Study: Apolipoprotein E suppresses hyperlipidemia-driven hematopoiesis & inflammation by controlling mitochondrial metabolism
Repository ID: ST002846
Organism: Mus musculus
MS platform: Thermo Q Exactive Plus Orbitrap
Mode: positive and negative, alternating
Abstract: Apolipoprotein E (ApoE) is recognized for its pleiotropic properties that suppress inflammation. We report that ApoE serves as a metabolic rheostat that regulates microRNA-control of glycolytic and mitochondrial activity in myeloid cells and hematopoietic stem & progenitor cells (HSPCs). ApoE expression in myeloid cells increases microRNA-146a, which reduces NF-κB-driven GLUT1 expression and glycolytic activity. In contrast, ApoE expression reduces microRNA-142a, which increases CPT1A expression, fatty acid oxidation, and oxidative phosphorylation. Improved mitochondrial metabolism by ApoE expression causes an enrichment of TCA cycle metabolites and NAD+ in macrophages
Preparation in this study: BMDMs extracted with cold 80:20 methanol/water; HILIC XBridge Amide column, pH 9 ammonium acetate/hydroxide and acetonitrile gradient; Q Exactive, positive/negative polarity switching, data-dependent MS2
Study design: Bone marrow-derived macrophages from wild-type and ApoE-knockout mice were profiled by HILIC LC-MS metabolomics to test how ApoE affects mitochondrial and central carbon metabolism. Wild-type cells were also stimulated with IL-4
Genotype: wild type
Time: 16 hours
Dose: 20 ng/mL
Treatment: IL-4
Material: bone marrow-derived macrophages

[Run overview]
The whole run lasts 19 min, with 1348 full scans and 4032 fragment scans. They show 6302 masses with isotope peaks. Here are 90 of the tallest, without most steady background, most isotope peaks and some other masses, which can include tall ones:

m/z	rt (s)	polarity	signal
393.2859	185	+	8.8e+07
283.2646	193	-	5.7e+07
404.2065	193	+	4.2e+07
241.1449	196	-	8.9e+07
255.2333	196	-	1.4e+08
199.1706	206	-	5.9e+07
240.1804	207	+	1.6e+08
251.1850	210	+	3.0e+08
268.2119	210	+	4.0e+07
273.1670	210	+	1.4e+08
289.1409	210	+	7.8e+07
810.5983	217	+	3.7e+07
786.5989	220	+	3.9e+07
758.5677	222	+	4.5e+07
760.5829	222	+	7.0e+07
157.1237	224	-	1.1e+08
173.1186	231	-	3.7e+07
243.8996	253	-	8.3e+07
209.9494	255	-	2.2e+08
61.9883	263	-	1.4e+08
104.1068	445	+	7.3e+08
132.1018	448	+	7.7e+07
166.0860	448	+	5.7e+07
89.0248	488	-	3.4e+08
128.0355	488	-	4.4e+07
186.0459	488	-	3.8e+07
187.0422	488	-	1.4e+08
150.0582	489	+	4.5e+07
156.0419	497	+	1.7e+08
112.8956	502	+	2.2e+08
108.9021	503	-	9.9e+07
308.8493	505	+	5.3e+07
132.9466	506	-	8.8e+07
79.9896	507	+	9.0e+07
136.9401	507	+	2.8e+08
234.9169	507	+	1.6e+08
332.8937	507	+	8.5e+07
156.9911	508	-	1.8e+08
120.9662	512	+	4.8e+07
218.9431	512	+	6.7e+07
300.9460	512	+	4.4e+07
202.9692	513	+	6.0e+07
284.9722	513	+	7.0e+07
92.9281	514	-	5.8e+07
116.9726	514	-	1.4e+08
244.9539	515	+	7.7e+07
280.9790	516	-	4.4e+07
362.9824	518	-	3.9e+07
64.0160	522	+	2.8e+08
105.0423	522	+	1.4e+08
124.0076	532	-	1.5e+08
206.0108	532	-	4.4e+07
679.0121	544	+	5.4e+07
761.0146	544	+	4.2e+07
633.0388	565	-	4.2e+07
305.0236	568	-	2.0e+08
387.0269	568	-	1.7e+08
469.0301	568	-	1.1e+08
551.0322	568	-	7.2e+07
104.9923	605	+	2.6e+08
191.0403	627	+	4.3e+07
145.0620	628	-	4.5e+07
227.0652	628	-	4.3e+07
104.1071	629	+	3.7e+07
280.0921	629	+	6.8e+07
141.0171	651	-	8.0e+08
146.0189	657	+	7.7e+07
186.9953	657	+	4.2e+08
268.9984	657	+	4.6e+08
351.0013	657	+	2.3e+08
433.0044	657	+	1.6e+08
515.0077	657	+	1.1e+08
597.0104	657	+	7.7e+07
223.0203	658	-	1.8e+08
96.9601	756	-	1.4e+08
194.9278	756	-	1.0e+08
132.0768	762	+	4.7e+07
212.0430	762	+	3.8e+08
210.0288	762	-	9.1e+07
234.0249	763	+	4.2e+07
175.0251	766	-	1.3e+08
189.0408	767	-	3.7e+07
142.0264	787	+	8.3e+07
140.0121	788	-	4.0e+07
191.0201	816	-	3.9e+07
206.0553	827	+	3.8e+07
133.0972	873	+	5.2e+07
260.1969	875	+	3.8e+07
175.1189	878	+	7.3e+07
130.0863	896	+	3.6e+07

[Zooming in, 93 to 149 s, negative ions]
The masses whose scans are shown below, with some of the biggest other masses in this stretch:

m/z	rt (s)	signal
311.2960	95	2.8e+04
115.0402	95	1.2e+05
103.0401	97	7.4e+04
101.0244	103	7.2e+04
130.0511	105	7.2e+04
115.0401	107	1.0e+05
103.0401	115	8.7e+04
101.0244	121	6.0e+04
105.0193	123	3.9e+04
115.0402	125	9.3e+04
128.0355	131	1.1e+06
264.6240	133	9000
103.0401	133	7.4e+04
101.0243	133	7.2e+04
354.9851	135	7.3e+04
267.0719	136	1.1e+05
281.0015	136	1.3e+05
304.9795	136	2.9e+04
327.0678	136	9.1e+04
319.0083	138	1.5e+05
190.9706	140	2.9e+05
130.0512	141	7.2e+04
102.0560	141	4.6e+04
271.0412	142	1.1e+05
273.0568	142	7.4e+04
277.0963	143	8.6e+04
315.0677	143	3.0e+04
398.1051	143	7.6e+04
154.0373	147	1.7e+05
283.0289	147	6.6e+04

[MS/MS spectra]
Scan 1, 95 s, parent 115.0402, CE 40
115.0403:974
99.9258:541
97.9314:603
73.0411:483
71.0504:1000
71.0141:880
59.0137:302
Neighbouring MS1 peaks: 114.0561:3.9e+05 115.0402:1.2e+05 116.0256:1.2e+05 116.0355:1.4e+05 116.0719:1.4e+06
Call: Likely formula C5H8O3 ([M-H]-, ion C5H7O3-).
Chance of each structure for C5H8O3 [M-H]-: Levulinic acid, CC(=O)CCC(=O)O, p=32%; 2-Oxopentanoic acid, CCCC(=O)C(=O)O, p=3%; something else, p=65%
Peaks: 115.0403 C5H7O3- precursor; 71.0504 C4H7O- (CO2 lost); 71.0141 C3H3O2- (C2H4O lost); 59.0137 C2H3O2- (C3H4O lost)

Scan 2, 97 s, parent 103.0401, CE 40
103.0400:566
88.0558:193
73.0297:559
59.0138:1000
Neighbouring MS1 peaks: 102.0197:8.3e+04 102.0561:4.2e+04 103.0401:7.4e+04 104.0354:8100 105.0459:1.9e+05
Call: Ion formula C4H7O3-; adduct and structure open.
Peaks: 103.0400 C4H7O3- precursor; 73.0297 C3H5O2- (CH2O lost); 59.0138 C2H3O2- (C2H4O lost)

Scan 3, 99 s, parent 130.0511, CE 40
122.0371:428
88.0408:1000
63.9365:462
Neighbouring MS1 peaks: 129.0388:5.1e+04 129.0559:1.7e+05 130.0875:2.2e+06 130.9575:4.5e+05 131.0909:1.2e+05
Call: Ion formula C5H8NO3-; adduct and structure open.
Peaks: 88.0408 C3H6NO2- (C2H2O lost)

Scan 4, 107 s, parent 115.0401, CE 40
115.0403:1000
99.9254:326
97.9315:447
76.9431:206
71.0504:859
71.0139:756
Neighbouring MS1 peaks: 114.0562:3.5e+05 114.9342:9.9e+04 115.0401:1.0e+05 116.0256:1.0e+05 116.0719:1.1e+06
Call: Likely formula C5H8O3 ([M-H]-, ion C5H7O3-).
Peaks: 115.0403 C5H7O3- precursor; 71.0504 C4H7O- (CO2 lost); 71.0139 C3H3O2- (C2H4O lost)

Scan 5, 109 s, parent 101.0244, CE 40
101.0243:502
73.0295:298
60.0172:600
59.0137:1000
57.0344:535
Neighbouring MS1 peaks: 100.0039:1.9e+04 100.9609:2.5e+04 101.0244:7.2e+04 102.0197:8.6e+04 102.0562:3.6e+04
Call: Ion formula C4H5O3-; adduct and structure open.
Peaks: 101.0243 C4H5O3- precursor; 73.0295 C3H5O2- (CO lost); 59.0137 C2H3O2- (C2H2O lost); 57.0344 C3H5O- (CO2 lost)

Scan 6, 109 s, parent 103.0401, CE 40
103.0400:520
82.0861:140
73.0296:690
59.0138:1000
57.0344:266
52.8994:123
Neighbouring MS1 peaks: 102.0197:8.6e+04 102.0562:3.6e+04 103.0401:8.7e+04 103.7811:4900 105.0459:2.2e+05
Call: Ion formula C4H7O3-; adduct and structure open.
Peaks: 103.0400 C4H7O3- precursor; 73.0296 C3H5O2- (CH2O lost); 59.0138 C2H3O2- (C2H4O lost); 57.0344 C3H5O- (CH2O2 lost)

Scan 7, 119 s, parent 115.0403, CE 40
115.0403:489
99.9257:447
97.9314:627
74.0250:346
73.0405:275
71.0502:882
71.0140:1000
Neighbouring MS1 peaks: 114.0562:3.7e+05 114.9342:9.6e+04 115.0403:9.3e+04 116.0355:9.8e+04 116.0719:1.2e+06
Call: Likely formula C5H8O3 ([M-H]-, ion C5H7O3-).
Chance of each structure for C5H8O3 [M-H]-: Levulinic acid, CC(=O)CCC(=O)O, p=32%; 2-Oxopentanoic acid, CCCC(=O)C(=O)O, p=3%; something else, p=65%
Peaks: 115.0403 C5H7O3- precursor; 71.0502 C4H7O- (CO2 lost); 71.0140 C3H3O2- (C2H4O lost)

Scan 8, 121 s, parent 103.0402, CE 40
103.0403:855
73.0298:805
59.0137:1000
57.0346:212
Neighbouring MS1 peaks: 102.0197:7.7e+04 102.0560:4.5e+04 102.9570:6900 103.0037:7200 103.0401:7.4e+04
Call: Ion formula C4H7O3-; adduct and structure open.
Peaks: 103.0403 C4H7O3- precursor; 73.0298 C3H5O2- (CH2O lost); 59.0137 C2H3O2- (C2H4O lost); 57.0346 C3H5O- (CH2O2 lost)

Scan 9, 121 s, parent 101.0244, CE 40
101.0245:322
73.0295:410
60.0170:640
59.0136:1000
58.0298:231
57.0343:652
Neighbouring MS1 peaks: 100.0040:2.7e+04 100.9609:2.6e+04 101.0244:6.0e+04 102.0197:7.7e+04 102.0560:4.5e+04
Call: Ion formula C4H5O3-; adduct and structure open.
Peaks: 101.0245 C4H5O3- precursor; 73.0295 C3H5O2- (CO lost); 59.0136 C2H3O2- (C2H2O lost); 57.0343 C3H5O- (CO2 lost)

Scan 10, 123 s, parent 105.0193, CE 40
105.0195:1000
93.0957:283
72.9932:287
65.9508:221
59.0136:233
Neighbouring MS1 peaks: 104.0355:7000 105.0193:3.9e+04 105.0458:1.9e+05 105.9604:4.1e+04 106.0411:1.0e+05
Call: Ion formula C3H5O4-; adduct and structure open.
Peaks: 105.0195 C3H5O4- precursor; 72.9932 C2HO3- (CH4O lost); 59.0136 C2H3O2- (CH2O2 lost)

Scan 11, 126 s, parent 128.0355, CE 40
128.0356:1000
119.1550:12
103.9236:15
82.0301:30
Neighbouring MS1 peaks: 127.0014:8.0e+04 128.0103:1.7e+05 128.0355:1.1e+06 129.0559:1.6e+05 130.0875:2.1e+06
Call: Ion formula C5H6NO3-; adduct and structure open.
Peaks: 128.0356 C5H6NO3- precursor; 82.0301 C4H4NO- (CH2O2 lost)

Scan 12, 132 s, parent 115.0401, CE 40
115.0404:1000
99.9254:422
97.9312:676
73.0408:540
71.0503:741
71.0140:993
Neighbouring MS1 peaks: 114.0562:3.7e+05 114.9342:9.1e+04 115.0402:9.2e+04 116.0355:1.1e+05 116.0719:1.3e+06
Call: Likely formula C5H8O3 ([M-H]-, ion C5H7O3-).
Chance of each structure for C5H8O3 [M-H]-: Levulinic acid, CC(=O)CCC(=O)O, p=32%; 2-Oxopentanoic acid, CCCC(=O)C(=O)O, p=3%; something else, p=65%
Peaks: 115.0404 C5H7O3- precursor; 71.0503 C4H7O- (CO2 lost); 71.0140 C3H3O2- (C2H4O lost)

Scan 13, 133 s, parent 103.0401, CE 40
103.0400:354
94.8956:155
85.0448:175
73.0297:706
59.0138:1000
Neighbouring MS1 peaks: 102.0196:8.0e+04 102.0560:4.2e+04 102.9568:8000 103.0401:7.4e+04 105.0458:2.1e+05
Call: Ion formula C4H7O3-; adduct and structure open.
Peaks: 103.0400 C4H7O3- precursor; 73.0297 C3H5O2- (CH2O lost); 59.0138 C2H3O2- (C2H4O lost)

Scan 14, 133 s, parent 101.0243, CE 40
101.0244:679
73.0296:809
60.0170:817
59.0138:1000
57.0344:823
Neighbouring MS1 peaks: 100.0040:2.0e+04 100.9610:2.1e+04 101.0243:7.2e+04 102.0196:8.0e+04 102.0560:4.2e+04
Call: Ion formula C4H5O3-; adduct and structure open.
Peaks: 101.0244 C4H5O3- precursor; 73.0296 C3H5O2- (CO lost); 59.0138 C2H3O2- (C2H2O lost); 57.0344 C3H5O- (CO2 lost)

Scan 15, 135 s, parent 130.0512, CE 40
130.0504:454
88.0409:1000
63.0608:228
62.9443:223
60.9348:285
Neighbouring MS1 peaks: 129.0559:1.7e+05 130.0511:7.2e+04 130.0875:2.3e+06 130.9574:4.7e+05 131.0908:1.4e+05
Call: Ion formula C5H8NO3-; adduct and structure open.
Peaks: 130.0504 C5H8NO3- precursor; 88.0409 C3H6NO2- (C2H2O lost)

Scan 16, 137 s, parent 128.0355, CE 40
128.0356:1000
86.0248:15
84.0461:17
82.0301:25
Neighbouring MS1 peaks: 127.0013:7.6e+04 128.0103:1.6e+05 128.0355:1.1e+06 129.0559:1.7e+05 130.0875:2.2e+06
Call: Ion formula C5H6NO3-; adduct and structure open.
Peaks: 128.0356 C5H6NO3- precursor; 86.0248 C3H4NO2- (C2H2O lost); 84.0461 C4H6NO- (CO2 lost); 82.0301 C4H4NO- (CH2O2 lost)

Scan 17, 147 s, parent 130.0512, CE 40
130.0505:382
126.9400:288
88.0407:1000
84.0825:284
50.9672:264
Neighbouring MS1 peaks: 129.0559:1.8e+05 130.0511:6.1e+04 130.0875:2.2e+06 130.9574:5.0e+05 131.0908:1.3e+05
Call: Ion formula C5H8NO3-; adduct and structure open.
Peaks: 130.0505 C5H8NO3- precursor; 88.0407 C3H6NO2- (C2H2O lost)

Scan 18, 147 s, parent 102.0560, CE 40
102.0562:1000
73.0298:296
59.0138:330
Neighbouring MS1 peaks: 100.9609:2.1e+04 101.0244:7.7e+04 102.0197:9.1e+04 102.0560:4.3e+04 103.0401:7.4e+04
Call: Likely formula C4H9NO2 ([M-H]-, ion C4H8NO2-).
Chance of each structure for C4H9NO2 [M-H]-: 3-aminoisobutanoic acid, CC(CN)C(=O)O, p=14%; something else, p=86%
Peaks: 102.0562 C4H8NO2- precursor; 73.0298 C3H5O2- (CH3N lost); 59.0138 C2H3O2- (C2H5N lost)

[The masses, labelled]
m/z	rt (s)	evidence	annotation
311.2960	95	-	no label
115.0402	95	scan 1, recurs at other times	probably C5H8O3 [M-H]- (perhaps background, or a peak's tail)
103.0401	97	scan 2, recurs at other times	C4H7O3- (perhaps background, or a peak's tail)
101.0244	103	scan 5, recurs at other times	C4H5O3- (perhaps background, or a peak's tail)
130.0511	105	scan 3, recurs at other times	C5H8NO3- (perhaps background, or a peak's tail)
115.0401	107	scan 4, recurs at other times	probably C5H8O3 [M-H]- (perhaps background, or a peak's tail)
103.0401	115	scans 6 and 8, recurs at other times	C4H7O3- (perhaps background, or a peak's tail)
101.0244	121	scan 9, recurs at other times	C4H5O3- (perhaps background, or a peak's tail)
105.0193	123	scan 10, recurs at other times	C3H5O4- (perhaps background, or a peak's tail)
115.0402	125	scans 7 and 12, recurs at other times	probably C5H8O3 [M-H]- (perhaps background, or a peak's tail)
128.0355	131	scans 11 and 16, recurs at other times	C5H6NO3- (perhaps background, or a peak's tail)
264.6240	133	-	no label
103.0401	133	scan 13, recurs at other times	C4H7O3- (perhaps background, or a peak's tail)
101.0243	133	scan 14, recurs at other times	C4H5O3- (perhaps background, or a peak's tail)
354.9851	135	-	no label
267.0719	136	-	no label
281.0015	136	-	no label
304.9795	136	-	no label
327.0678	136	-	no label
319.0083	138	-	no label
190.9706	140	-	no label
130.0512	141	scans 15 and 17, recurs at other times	C5H8NO3- (perhaps background, or a peak's tail)
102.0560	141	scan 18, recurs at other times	probably C4H9NO2 [M-H]- (perhaps background, or a peak's tail)
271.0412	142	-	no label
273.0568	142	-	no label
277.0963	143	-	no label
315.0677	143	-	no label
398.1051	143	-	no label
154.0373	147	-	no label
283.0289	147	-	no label